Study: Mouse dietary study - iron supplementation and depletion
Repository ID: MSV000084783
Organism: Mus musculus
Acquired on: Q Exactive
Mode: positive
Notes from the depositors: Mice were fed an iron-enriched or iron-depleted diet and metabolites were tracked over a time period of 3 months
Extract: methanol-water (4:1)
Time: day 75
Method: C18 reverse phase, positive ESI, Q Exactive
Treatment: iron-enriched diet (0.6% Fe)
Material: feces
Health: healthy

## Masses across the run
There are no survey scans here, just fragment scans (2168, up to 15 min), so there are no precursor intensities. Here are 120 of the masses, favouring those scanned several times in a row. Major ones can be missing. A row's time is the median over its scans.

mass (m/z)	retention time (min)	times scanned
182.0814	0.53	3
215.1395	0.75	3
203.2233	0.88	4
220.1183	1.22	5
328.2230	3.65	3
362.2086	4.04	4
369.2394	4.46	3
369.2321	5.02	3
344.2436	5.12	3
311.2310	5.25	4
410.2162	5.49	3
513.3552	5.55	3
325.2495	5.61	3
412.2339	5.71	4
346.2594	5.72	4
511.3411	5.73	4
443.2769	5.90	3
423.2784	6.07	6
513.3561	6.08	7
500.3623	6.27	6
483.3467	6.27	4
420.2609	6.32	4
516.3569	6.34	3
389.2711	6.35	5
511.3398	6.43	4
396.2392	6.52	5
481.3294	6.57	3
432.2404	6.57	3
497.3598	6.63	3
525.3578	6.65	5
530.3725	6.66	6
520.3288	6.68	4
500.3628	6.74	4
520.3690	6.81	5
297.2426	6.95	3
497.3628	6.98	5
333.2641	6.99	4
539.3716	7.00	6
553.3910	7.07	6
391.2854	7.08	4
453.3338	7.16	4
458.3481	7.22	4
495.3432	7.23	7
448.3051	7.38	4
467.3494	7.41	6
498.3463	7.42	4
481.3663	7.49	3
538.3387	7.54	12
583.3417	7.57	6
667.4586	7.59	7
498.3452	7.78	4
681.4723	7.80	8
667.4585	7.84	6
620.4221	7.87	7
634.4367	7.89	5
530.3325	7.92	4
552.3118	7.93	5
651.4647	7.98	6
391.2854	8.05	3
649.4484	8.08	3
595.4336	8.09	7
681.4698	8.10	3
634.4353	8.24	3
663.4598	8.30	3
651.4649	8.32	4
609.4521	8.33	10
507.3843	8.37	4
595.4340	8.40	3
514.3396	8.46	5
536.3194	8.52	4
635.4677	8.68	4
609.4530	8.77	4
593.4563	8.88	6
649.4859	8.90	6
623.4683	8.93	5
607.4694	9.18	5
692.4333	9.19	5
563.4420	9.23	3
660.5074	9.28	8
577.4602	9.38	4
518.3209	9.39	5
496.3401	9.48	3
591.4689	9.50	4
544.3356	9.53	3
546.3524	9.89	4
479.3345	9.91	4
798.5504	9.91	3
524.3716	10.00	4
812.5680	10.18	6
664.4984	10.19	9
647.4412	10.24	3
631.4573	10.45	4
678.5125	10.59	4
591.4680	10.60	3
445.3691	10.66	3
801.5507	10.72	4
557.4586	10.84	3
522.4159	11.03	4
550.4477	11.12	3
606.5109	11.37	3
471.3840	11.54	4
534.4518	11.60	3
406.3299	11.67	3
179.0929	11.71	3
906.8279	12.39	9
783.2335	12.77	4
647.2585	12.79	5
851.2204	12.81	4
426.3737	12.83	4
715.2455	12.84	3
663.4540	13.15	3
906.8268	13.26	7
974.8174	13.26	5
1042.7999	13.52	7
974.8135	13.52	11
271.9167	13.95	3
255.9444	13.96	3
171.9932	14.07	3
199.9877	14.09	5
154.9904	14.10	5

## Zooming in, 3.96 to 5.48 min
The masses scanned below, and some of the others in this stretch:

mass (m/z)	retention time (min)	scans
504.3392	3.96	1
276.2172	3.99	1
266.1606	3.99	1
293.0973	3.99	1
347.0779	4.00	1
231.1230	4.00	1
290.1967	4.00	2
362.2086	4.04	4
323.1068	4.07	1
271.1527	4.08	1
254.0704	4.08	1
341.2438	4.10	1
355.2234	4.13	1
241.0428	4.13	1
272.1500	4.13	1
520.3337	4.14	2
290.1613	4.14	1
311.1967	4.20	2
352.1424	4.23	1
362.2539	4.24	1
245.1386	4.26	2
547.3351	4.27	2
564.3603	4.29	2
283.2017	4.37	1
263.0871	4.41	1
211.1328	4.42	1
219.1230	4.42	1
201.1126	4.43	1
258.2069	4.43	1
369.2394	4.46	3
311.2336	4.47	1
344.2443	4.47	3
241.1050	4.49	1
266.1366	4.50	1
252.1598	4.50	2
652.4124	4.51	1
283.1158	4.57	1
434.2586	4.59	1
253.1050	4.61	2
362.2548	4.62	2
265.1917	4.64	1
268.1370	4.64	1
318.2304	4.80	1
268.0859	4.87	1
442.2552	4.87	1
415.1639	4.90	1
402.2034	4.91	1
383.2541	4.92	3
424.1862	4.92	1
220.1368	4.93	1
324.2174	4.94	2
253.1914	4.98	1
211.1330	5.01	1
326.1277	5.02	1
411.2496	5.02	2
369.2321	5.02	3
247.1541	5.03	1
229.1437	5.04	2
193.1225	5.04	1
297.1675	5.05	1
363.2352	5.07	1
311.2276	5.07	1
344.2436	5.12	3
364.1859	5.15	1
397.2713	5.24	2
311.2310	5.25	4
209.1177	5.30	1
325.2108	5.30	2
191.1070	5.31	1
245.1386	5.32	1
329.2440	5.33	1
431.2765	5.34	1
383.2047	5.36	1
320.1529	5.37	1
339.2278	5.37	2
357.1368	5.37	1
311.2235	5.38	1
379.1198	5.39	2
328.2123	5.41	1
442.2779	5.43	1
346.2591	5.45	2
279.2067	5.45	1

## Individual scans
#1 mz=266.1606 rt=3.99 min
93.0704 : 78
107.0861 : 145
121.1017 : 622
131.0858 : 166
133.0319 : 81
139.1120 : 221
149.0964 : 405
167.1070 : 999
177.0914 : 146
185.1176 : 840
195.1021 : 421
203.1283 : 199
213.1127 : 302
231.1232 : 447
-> Tentatively 2,3-dihydroxyundecanedioic acid, O=C(O)CCCCCCCC(O)C(O)C(=O)O or a related isomer (C11H20O6, [M+NH4]+).
Peaks:
m/z 231.1232 C11H19O5+ (loss of H2O + NH3)
m/z 213.1127 C11H17O4+ (loss of 2 H2O + NH3)
m/z 203.1283 C10H19O4+ (loss of CH5NO2)
m/z 195.1021 C11H15O3+
m/z 185.1176 C10H17O3+
m/z 177.0914 C11H13O2+
m/z 167.1070 C10H15O2+
m/z 149.0964 C10H13O+
m/z 139.1120 C9H15O+
m/z 131.0858 C10H11+
m/z 121.1017 C9H13+
m/z 107.0861 C8H11+
m/z 93.0704 C7H9+
Candidates for C11H20O6 [M+NH4]+, with the chance of each:
2,3-dihydroxyundecanedioic acid, O=C(O)CCCCCCCC(O)C(O)C(=O)O, p=0.24
something else, p=0.76

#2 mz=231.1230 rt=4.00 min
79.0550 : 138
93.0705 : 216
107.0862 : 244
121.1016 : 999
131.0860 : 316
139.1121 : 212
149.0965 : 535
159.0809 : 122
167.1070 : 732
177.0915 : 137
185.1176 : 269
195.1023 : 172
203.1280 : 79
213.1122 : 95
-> Appears at about the same time as scan 1, and the two masses fit one molecule, C11H20O6, as [M+NH4]+ there and [M+H-H2O]+ here. The ion is then C11H19O5+.
Peaks:
m/z 213.1122 C11H17O4+ (loss of H2O)
m/z 203.1280 C10H19O4+ (loss of CO)
m/z 195.1023 C11H15O3+ (loss of 2 H2O)
m/z 185.1176 C10H17O3+ (loss of CH2O2)
m/z 177.0915 C11H13O2+ (loss of 3 H2O)
m/z 167.1070 C10H15O2+ (loss of CH2O2 + H2O)
m/z 159.0809 C11H11O+
m/z 149.0965 C10H13O+
m/z 139.1121 C9H15O+ (loss of C2H4O4)
m/z 131.0860 C10H11+
m/z 121.1016 C9H13+ (loss of C2H6O5)
m/z 107.0862 C8H11+ (loss of C3H8O5)
m/z 93.0705 C7H9+ (loss of C4H10O5)
m/z 79.0550 C6H7+ (loss of C5H12O5)

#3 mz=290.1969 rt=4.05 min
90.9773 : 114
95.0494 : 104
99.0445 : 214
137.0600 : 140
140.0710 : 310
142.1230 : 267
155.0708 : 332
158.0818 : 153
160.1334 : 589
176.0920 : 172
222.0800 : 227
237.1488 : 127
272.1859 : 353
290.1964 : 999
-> Ion C14H28NO5+, likely [M+H]+ of C14H27NO5; structure open.
Peaks:
m/z 290.1964 C14H28NO5+ precursor
m/z 272.1859 C14H26NO4+ (loss of H2O)
m/z 237.1488 C14H21O3+ (loss of 2 H2O + NH3)
m/z 176.0920 C7H14NO4+ (loss of C7H14O)
m/z 160.1334 C8H18NO2+ (loss of C6H10O3)
m/z 158.0818 C7H12NO3+ (loss of C7H16O2)
m/z 155.0708 C8H11O3+
m/z 142.1230 C8H16NO+ (loss of C6H12O4)
m/z 140.0710 C7H10NO2+
m/z 137.0600 C8H9O2+
m/z 99.0445 C5H7O2+ (loss of C9H21NO3)
m/z 95.0494 C6H7O+

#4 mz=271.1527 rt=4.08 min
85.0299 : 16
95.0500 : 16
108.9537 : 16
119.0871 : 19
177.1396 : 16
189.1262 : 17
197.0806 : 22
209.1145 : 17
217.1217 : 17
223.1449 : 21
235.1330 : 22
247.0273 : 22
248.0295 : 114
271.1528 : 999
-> Neutral losses: 2 H2O to 235.1330, 3 H2O to 217.1217.

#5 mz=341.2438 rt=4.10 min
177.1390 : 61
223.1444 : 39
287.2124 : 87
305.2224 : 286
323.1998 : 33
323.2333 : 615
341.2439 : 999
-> The ion is C18H33N2O4+.
Peaks:
m/z 341.2439 C18H33N2O4+ precursor
m/z 323.2333 C18H31N2O3+ (loss of H2O)
m/z 305.2224 C18H29N2O2+ (loss of 2 H2O)
m/z 287.2124 C18H27N2O+ (loss of 3 H2O)
m/z 223.1444 C12H19N2O2+ (loss of C6H14O2)
m/z 177.1390 C11H17N2+ (loss of C7H16O4)

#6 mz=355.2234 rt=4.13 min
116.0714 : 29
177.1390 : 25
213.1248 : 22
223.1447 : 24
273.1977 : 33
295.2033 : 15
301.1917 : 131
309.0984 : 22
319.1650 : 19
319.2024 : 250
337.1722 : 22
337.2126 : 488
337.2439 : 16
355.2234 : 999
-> Tentative composition C18H31N2O5+.
Peaks:
m/z 355.2234 C18H31N2O5+ precursor
m/z 337.2126 C18H29N2O4+ (loss of H2O)
m/z 319.2024 C18H27N2O3+ (loss of 2 H2O)
m/z 301.1917 C18H25N2O2+ (loss of 3 H2O)
m/z 273.1977 C17H25N2O+
m/z 223.1447 C12H19N2O2+ (loss of C6H12O3)
m/z 213.1248 C10H17N2O3+ (loss of C8H14O2)
m/z 177.1390 C11H17N2+ (loss of C7H14O5)
m/z 116.0714 C5H10NO2+
Candidates for C18H30N2O5 [M+H]+, with the chance of each:
O=C(O)CCCCCCC1C(=O)NC(=O)N1CCC(O)C1CCCC1, p=0.14
CCCC(O)c1c(C=CC(O)C(O)CCCC(=O)OC)nc(C)n1C, p=0.04
something else, p=0.82

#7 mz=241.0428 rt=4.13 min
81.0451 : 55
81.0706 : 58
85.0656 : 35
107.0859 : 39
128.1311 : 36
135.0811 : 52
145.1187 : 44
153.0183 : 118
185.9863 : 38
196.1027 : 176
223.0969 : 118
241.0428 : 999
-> Low-mass fragments fit 81.0451 C4H5N2+.

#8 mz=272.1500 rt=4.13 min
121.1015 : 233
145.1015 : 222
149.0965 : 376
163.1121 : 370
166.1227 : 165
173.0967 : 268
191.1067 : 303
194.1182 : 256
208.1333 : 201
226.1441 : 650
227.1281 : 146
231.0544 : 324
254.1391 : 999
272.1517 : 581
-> The ion is C13H22NO5+.
Peaks:
m/z 272.1517 C13H22NO5+ precursor
m/z 254.1391 C13H20NO4+ (loss of H2O)
m/z 227.1281 C12H19O4+ (loss of CH3NO)
m/z 226.1441 C12H20NO3+ (loss of CH2O2)
m/z 208.1333 C12H18NO2+ (loss of CH2O2 + H2O)
m/z 194.1182 C11H16NO2+ (loss of C2H6O3)
m/z 191.1067 C12H15O2+
m/z 173.0967 C12H13O+
m/z 166.1227 C10H16NO+ (loss of C3H6O4)
m/z 163.1121 C11H15O+ (loss of C2H7NO4)
m/z 149.0965 C10H13O+ (loss of C3H9NO4)
m/z 145.1015 C11H13+
m/z 121.1015 C9H13+ (loss of C4H9NO5)

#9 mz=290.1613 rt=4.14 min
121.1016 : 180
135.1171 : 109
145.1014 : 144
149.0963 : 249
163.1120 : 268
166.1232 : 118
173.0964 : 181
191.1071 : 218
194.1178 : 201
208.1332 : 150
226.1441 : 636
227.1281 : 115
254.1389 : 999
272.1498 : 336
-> Candidate ion formulas, none certain: C13H24NO6+, score 0.74. Top candidate: [M+H]+ of C13H23NO6. Under C13H24NO6+: assigned product ions: 272.1498 C13H22NO5+, 254.1389 C13H20NO4+, 227.1281 C12H19O4+, 226.1441 C12H20NO3+, 208.1332 C12H18NO2+, 194.1178 C11H16NO2+, 191.1071 C12H15O2+, 173.0964 C12H13O+, 166.1232 C10H16NO+, 163.1120 C11H15O+, 149.0963 C10H13O+, 145.1014 C11H13+, 135.1171 C10H15+, 121.1016 C9H13+.

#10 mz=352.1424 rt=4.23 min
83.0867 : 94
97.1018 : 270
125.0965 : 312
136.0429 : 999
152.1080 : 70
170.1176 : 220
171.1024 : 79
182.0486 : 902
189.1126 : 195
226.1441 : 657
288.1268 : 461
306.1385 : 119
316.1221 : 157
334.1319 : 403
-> Ion C14H26NO7S+, likely [M+H]+ of C14H25NO7S; structure open. Class: Carboxylic acids and derivatives.
Peaks:
m/z 334.1319 C14H24NO6S+ (loss of H2O)
m/z 316.1221 C14H22NO5S+ (loss of 2 H2O)
m/z 306.1385 C13H24NO5S+ (loss of CH2O2)
m/z 288.1268 C13H22NO4S+ (loss of CH2O2 + H2O)
m/z 226.1441 C12H20NO3+ (loss of C2H6O4S)
m/z 189.1126 C9H17O4+ (loss of C5H9NO3S)
m/z 182.0486 C5H12NO4S+ (loss of C9H14O3)
m/z 171.1024 C9H15O3+ (loss of C5H11NO4S)
m/z 170.1176 C9H16NO2+ (loss of C5H10O5S)
m/z 152.1080 C9H14NO+
m/z 136.0429 C4H10NO2S+
m/z 125.0965 C8H13O+
m/z 97.1018 C7H13+
m/z 83.0867 C6H11+
Candidates for C14H25NO7S [M+H]+, with the chance of each:
CS(=O)(=O)CCC(NC(=O)CCCCCCCC(=O)O)C(=O)O (in silico), p=0.22
something else, p=0.78

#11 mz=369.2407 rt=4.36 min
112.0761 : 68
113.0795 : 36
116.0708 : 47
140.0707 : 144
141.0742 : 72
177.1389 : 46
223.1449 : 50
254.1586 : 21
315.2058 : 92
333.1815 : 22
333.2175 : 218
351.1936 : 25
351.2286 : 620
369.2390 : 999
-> Ion C19H33N2O5+, likely [M+H]+ of C19H32N2O5; structure open.
Peaks:
m/z 369.2390 C19H33N2O5+ precursor
m/z 351.2286 C19H31N2O4+ (loss of H2O)
m/z 333.2175 C19H29N2O3+ (loss of 2 H2O)
m/z 223.1449 C12H19N2O2+ (loss of C7H14O3)
m/z 177.1389 C11H17N2+ (loss of C8H16O5)
m/z 140.0707 C7H10NO2+
m/z 116.0708 C5H10NO2+
m/z 112.0761 C6H10NO+
Candidates for C19H32N2O5 [M+H]+, with the chance of each:
O=C(O)CCCCCCC1C(=O)NC(=O)N1CCC(O)C1CCCCC1, p=0.37
something else, p=0.63

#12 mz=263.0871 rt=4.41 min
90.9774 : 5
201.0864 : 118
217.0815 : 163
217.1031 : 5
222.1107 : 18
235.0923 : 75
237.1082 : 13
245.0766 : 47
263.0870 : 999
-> Neutral losses: H2O to 245.0766, CO to 235.0923, CH2O2 to 217.0815.

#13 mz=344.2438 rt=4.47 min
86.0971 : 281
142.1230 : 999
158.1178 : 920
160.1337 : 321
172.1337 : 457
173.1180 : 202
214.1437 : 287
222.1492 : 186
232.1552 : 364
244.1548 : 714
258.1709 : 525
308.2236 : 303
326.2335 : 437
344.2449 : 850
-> Tentative composition C18H34NO5+. A better scan would help confirm this.
Peaks:
m/z 344.2449 C18H34NO5+ precursor
m/z 326.2335 C18H32NO4+ (loss of H2O)
m/z 308.2236 C18H30NO3+ (loss of 2 H2O)
m/z 258.1709 C13H24NO4+ (loss of C5H10O)
m/z 244.1548 C12H22NO4+ (loss of C6H12O)
m/z 232.1552 C11H22NO4+ (loss of C7H12O)
m/z 214.1437 C11H20NO3+ (loss of C7H14O2)
m/z 173.1180 C9H17O3+ (loss of C9H17NO2)
m/z 172.1337 C9H18NO2+ (loss of C9H16O3)
m/z 160.1337 C8H18NO2+ (loss of C10H16O3)
m/z 158.1178 C8H16NO2+ (loss of C10H18O3)
m/z 142.1230 C8H16NO+
m/z 86.0971 C5H12N+

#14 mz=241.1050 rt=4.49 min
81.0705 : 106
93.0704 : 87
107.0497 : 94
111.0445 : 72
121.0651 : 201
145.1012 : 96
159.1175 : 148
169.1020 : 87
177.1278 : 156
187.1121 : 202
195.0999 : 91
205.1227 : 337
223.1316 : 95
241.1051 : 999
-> The ion is C10H18NaO5+. This ion alone may not settle the call.

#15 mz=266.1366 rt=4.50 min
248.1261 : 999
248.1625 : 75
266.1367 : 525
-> Tentative composition C12H21NNaO4+.
Peaks:
m/z 266.1367 C12H21NNaO4+ precursor
m/z 248.1261 C12H19NNaO3+ (loss of H2O)

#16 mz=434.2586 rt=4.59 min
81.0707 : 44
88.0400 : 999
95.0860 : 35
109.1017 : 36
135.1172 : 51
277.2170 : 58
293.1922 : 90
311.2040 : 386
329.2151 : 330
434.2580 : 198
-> Low-mass fragments fit 135.1172 C10H15+, 88.0400 C3H6NO2+. Candidate ion formulas, none certain: C21H40NO6S+, score 0.13.

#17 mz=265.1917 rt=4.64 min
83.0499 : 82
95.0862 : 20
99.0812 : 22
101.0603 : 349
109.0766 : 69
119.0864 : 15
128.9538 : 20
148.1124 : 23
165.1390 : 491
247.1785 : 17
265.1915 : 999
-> Tentative composition C15H25N2O2+.
Peaks:
m/z 265.1915 C15H25N2O2+ precursor
m/z 165.1390 C10H17N2+ (loss of C5H8O2)
m/z 148.1124 C10H14N+ (loss of C5H11NO2)
m/z 109.0766 C6H9N2+ (loss of C9H16O2)
m/z 101.0603 C5H9O2+ (loss of C10H16N2)
m/z 99.0812 C6H11O+ (loss of C9H14N2O)
m/z 95.0862 C7H11+ (loss of C8H14N2O2)
m/z 83.0499 C5H7O+ (loss of C10H18N2O)

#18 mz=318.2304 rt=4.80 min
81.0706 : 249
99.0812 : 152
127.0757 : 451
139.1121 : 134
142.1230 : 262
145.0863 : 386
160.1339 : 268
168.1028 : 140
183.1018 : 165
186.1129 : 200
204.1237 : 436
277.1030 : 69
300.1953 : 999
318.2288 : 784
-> Low-mass fragments fit 99.0812 C6H11O+, 81.0706 C6H9+.

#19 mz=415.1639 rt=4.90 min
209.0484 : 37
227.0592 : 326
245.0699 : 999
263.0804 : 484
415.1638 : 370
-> Not annotated.

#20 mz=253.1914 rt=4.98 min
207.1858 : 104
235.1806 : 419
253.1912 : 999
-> [M+H]+ of C14H24N2O2; best candidate, uncertain: 10-(1-methylimidazol-2-yl)decanoic acid, Cn1ccnc1CCCCCCCCCC(=O)O.
Peaks:
m/z 253.1912 C14H25N2O2+ precursor
m/z 235.1806 C14H23N2O+ (loss of H2O)
m/z 207.1858 C13H23N2+ (loss of CH2O2)
Candidates for C14H24N2O2 [M+H]+, with the chance of each:
10-(1-methylimidazol-2-yl)decanoic acid, Cn1ccnc1CCCCCCCCCC(=O)O, p=0.51
something else, p=0.49

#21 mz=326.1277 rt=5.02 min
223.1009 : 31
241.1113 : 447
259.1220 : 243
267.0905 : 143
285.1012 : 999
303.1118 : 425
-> Reads as metal adduct ion.

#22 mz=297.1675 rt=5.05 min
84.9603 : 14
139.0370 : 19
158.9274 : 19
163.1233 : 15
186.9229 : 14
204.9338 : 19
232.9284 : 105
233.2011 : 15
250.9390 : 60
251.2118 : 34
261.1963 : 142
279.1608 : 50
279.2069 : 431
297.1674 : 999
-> Reads as inorganic or metal-containing ion. A better scan would help confirm this.

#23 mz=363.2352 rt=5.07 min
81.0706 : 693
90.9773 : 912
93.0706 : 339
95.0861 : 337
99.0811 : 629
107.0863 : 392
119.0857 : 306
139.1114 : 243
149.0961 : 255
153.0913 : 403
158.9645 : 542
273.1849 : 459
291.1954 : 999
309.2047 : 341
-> Neutral losses: 3 H2O to 309.2047. Low-mass fragments fit 119.0857 C9H11+, 107.0863 C8H11+, 99.0811 C6H11O+, 95.0861 C7H11+, 93.0706 C7H9+, 81.0706 C6H9+.

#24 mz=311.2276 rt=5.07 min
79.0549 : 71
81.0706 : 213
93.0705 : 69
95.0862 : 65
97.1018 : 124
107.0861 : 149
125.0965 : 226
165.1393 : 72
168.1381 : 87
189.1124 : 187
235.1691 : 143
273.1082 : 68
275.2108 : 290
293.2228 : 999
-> Low-mass fragments fit 165.1393 C10H17N2+, 107.0861 C8H11+, 97.1018 C7H13+, 95.0862 C7H11+, 93.0705 C7H9+, 81.0706 C6H9+, 79.0549 C6H7+.

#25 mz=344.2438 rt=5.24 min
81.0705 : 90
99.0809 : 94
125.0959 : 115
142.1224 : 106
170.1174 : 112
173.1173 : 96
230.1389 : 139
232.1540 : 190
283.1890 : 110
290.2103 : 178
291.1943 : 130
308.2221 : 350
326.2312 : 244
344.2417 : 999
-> Low-mass fragments fit 99.0809 C6H11O+, 81.0705 C6H9+.

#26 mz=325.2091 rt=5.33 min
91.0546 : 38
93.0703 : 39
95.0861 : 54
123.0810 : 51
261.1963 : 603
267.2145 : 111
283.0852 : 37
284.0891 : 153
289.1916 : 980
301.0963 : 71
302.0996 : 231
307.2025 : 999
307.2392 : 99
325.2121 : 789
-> Low-mass fragments fit 123.0810 C8H11O+, 95.0861 C7H11+.

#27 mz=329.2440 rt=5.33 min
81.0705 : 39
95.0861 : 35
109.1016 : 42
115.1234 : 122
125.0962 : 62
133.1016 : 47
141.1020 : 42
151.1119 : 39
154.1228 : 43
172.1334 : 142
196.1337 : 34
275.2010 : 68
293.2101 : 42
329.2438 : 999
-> Tentative composition C17H33N2O4+. This ion alone may not settle the call.
Peaks:
m/z 329.2438 C17H33N2O4+ precursor
m/z 196.1337 C11H18NO2+ (loss of C6H15NO2)
m/z 172.1334 C9H18NO2+ (loss of C8H15NO2)
m/z 154.1228 C9H16NO+ (loss of C8H17NO3)
m/z 151.1119 C10H15O+ (loss of C7H18N2O3)
m/z 141.1020 C7H13N2O+ (loss of C10H20O3)
m/z 133.1016 C10H13+
m/z 125.0962 C8H13O+
m/z 115.1234 C6H15N2+
m/z 109.1016 C8H13+
m/z 95.0861 C7H11+
m/z 81.0705 C6H9+

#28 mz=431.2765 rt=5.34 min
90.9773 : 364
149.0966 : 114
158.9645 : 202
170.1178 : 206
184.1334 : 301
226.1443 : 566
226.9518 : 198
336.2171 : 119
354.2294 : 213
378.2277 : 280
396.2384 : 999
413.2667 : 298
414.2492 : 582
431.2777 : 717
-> Neutral losses: H2O to 413.2667. Candidate ion formulas, none certain: C21H39N2O7+, score 0.77. Under C21H39N2O7+: assigned product ions: 414.2492 C21H36NO7+, 413.2667 C21H37N2O6+, 396.2384 C21H34NO6+, 378.2277 C21H32NO5+, 354.2294 C19H32NO5+, 336.2171 C19H30NO4+, 226.1443 C12H20NO3+, 184.1334 C10H18NO2+, 170.1178 C9H16NO2+, 149.0966 C10H13O+.

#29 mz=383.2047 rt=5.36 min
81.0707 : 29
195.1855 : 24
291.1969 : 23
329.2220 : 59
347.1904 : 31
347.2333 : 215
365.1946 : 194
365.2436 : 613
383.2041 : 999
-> Tentative composition C18H32NaO7+.

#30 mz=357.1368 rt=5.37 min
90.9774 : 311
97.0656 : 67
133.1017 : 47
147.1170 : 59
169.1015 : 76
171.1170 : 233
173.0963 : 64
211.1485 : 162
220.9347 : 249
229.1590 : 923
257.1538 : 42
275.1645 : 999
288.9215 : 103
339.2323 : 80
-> Low-mass fragments fit 171.1170 C13H15+, 169.1015 C13H13+, 147.1170 C11H15+, 97.0656 C6H9O+.

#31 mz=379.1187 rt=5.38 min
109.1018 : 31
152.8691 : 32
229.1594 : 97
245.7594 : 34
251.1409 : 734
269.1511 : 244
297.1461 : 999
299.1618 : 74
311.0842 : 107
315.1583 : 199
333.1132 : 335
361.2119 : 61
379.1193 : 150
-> Tentative composition C17H24NaO6S+. This ion alone may not settle the call.
Peaks:
m/z 379.1193 C17H24NaO6S+ precursor
m/z 333.1132 C16H22NaO4S+ (loss of CH2O2)
m/z 315.1583 C17H24NaO4+ (loss of O2S)
m/z 299.1618 C17H24NaO3+ (loss of SO3)
m/z 297.1461 C17H22NaO3+ (loss of H2O3S)
m/z 269.1511 C16H22NaO2+ (loss of CH2O4S)
m/z 251.1409 C16H20NaO+ (loss of CH4O5S)
m/z 229.1594 C16H21O+ (loss of CH3NaO5S)

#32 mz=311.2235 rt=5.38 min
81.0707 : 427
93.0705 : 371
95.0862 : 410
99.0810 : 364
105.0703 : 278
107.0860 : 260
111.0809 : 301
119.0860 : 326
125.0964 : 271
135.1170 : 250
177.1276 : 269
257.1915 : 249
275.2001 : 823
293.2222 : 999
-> Tentative composition C18H31O4+. A better scan would help confirm this.
Peaks:
m/z 257.1915 C18H25O+ (loss of 3 H2O)
m/z 177.1276 C12H17O+ (loss of C6H14O3)
m/z 135.1170 C10H15+ (loss of C8H16O4)
m/z 125.0964 C8H13O+ (loss of C10H18O3)
m/z 119.0860 C9H11+ (loss of C9H20O4)
m/z 111.0809 C7H11O+
m/z 107.0860 C8H11+
m/z 105.0703 C8H9+
m/z 99.0810 C6H11O+
m/z 95.0862 C7H11+
m/z 93.0705 C7H9+
m/z 81.0707 C6H9+

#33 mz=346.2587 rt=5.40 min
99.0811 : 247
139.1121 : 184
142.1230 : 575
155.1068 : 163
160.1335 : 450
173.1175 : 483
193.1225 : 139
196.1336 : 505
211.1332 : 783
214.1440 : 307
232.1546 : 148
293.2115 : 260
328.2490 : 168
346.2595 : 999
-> Ion C18H36NO5+, likely [M+H]+ of C18H35NO5; structure open.
Peaks:
m/z 346.2595 C18H36NO5+ precursor
m/z 328.2490 C18H34NO4+ (loss of H2O)
m/z 293.2115 C18H29O3+ (loss of 2 H2O + NH3)
m/z 232.1546 C11H22NO4+ (loss of C7H14O)
m/z 214.1440 C11H20NO3+ (loss of C7H16O2)
m/z 173.1175 C9H17O3+ (loss of C9H19NO2)
m/z 160.1335 C8H18NO2+ (loss of C10H18O3)
m/z 155.1068 C9H15O2+ (loss of C9H21NO3)
m/z 142.1230 C8H16NO+
m/z 139.1121 C9H15O+
m/z 99.0811 C6H11O+

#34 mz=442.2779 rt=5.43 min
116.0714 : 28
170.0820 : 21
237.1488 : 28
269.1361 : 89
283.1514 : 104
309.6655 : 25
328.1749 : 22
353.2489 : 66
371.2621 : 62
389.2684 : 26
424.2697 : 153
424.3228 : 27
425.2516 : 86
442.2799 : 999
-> Tentative composition C21H41NNaO7+.
Peaks:
m/z 442.2799 C21H41NNaO7+ precursor
m/z 425.2516 C21H38NaO7+ (loss of NH3)
m/z 424.2697 C21H39NNaO6+ (loss of H2O)
m/z 328.1749 C14H27NNaO6+ (loss of C7H14O)
m/z 283.1514 C13H24NaO5+ (loss of C8H17NO2)
m/z 269.1361 C12H22NaO5+ (loss of C9H19NO2)
m/z 237.1488 C14H21O3+
m/z 170.0820 C8H12NO3+
m/z 116.0714 C5H10NO2+

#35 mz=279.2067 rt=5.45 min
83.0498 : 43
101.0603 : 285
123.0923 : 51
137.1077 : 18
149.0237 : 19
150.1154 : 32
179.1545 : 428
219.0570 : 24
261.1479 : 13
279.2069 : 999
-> Candidate ion formulas, none certain: C16H27N2O2+, score 0.83. Top candidate: [M+H]+ of C16H26N2O2. Under C16H27N2O2+: peaks explained: 179.1545 C11H19N2+, 137.1077 C8H13N2+, 123.0923 C7H11N2+, 101.0603 C5H9O2+, 83.0498 C5H7O+.

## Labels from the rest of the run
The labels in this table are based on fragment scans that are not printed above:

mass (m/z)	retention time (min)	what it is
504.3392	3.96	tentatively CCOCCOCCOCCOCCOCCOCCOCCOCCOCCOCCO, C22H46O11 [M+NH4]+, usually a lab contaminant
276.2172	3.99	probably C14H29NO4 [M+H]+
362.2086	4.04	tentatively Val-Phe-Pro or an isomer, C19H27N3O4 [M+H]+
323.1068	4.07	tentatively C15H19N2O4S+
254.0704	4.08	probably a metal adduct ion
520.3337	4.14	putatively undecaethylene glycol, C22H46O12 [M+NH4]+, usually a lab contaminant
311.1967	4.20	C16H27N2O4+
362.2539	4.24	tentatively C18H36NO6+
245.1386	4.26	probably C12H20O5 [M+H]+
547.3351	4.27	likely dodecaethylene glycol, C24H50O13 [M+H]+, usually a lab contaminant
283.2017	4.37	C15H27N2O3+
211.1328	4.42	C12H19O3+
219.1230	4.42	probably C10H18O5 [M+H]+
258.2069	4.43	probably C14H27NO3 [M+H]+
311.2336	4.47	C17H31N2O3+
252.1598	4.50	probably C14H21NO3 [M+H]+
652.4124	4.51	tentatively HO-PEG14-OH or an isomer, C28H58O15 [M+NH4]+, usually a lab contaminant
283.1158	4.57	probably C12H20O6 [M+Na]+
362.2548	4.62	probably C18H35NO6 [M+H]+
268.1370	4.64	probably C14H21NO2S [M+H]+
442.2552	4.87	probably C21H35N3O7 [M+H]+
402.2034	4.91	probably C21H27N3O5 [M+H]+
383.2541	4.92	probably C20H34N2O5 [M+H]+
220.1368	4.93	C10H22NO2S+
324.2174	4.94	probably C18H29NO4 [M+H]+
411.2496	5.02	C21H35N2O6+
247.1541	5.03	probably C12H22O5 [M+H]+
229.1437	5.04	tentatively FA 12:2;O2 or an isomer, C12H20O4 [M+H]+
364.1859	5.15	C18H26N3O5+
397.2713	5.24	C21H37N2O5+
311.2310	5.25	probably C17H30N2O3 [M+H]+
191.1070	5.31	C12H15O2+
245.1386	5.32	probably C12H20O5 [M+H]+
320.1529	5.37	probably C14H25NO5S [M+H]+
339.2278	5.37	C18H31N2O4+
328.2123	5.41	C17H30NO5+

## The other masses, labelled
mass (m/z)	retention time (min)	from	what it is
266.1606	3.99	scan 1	tentatively 2,3-dihydroxyundecanedioic acid or an isomer, C11H20O6 [M+NH4]+
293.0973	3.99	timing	probably [M+2Na-H]+ of the molecule that gives 266.1606 (tentatively 2,3-dihydroxyundecanedioic acid or an isomer)
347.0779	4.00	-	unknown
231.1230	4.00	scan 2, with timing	probably [M+H-H2O]+ of the molecule that gives 266.1606 (tentatively 2,3-dihydroxyundecanedioic acid or an isomer)
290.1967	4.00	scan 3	probably C14H27NO5 [M+H]+
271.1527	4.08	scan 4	unknown
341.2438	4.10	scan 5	C18H33N2O4+
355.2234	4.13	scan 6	tentatively C18H31N2O5+
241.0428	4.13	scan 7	unknown
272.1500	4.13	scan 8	C13H22NO5+
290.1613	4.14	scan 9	unknown
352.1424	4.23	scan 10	probably C14H25NO7S [M+H]+
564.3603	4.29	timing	probably [M+NH4]+ of the molecule that gives 547.3351 (likely dodecaethylene glycol), usually a lab contaminant
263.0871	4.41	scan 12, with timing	probably [M+2Na-H]+ of the molecule that gives 219.1230 (C10H18O5)
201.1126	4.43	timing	probably [M+H-H2O]+ of the molecule that gives 219.1230 (C10H18O5)
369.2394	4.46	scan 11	probably C19H32N2O5 [M+H]+
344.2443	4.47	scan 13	tentatively C18H34NO5+
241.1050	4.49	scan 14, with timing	probably [M+Na]+ of the molecule that gives 219.1230 (C10H18O5)
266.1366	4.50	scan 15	tentatively C12H21NNaO4+
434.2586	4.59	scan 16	unknown
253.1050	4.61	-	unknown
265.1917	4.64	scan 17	tentatively C15H25N2O2+
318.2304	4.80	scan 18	unknown
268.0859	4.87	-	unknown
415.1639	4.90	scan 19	unknown
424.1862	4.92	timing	probably [M+Na]+ of the molecule that gives 402.2034 (C21H27N3O5)
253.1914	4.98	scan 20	tentatively 10-(1-methylimidazol-2-yl)decanoic acid, C14H24N2O2 [M+H]+
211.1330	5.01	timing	probably [M+H-H2O]+ of the molecule that gives 229.1437 (tentatively FA 12:2;O2 or an isomer)
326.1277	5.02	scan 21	probably a metal adduct ion
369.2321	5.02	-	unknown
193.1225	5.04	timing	probably [M+H-2H2O]+ of the molecule that gives 229.1437 (tentatively FA 12:2;O2 or an isomer)
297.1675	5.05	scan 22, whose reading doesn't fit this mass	unknown
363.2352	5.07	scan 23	unknown
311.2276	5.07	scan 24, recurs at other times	unknown (perhaps background, or a peak's tail)
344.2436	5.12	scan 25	unknown
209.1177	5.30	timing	probably [M+H-2H2O]+ of the molecule that gives 245.1386 (C12H20O5)
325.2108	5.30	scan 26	unknown
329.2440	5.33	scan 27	tentatively C17H33N2O4+
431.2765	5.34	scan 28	unknown
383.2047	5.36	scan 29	tentatively C18H32NaO7+
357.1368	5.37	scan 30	unknown
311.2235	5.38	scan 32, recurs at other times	tentatively C18H31O4+ (perhaps background, or a peak's tail)
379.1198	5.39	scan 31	tentatively C17H24NaO6S+
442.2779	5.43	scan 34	tentatively C21H41NNaO7+
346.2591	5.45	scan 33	probably C18H35NO5 [M+H]+
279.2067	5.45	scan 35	unknown

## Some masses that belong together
- At 3.99 min, 3 masses probably come from one molecule, tentatively 2,3-dihydroxyundecanedioic acid or an isomer (C11H20O6): 266.1606 [M+NH4]+, 231.1230 [M+H-H2O]+ and 293.0973 [M+2Na-H]+.
- At 4.27 min, 2 masses probably come from one molecule, likely dodecaethylene glycol (C24H50O13), usually a lab contaminant: 547.3351 [M+H]+ and 564.3603 [M+NH4]+.
- At 4.42 min, 4 masses probably come from one molecule, C10H18O5: 219.1230 [M+H]+, 241.1050 [M+Na]+, 201.1126 [M+H-H2O]+ and 263.0871 [M+2Na-H]+.
- At 4.91 min, 2 masses probably come from one molecule, C21H27N3O5: 402.2034 [M+H]+ and 424.1862 [M+Na]+.
- At 5.04 min, 3 masses probably come from one molecule, tentatively FA 12:2;O2 or an isomer (C12H20O4): 229.1437 [M+H]+, 211.1330 [M+H-H2O]+ and 193.1225 [M+H-2H2O]+.
- At 5.32 min, 2 masses probably come from one molecule, C12H20O5: 245.1386 [M+H]+ and 209.1177 [M+H-2H2O]+.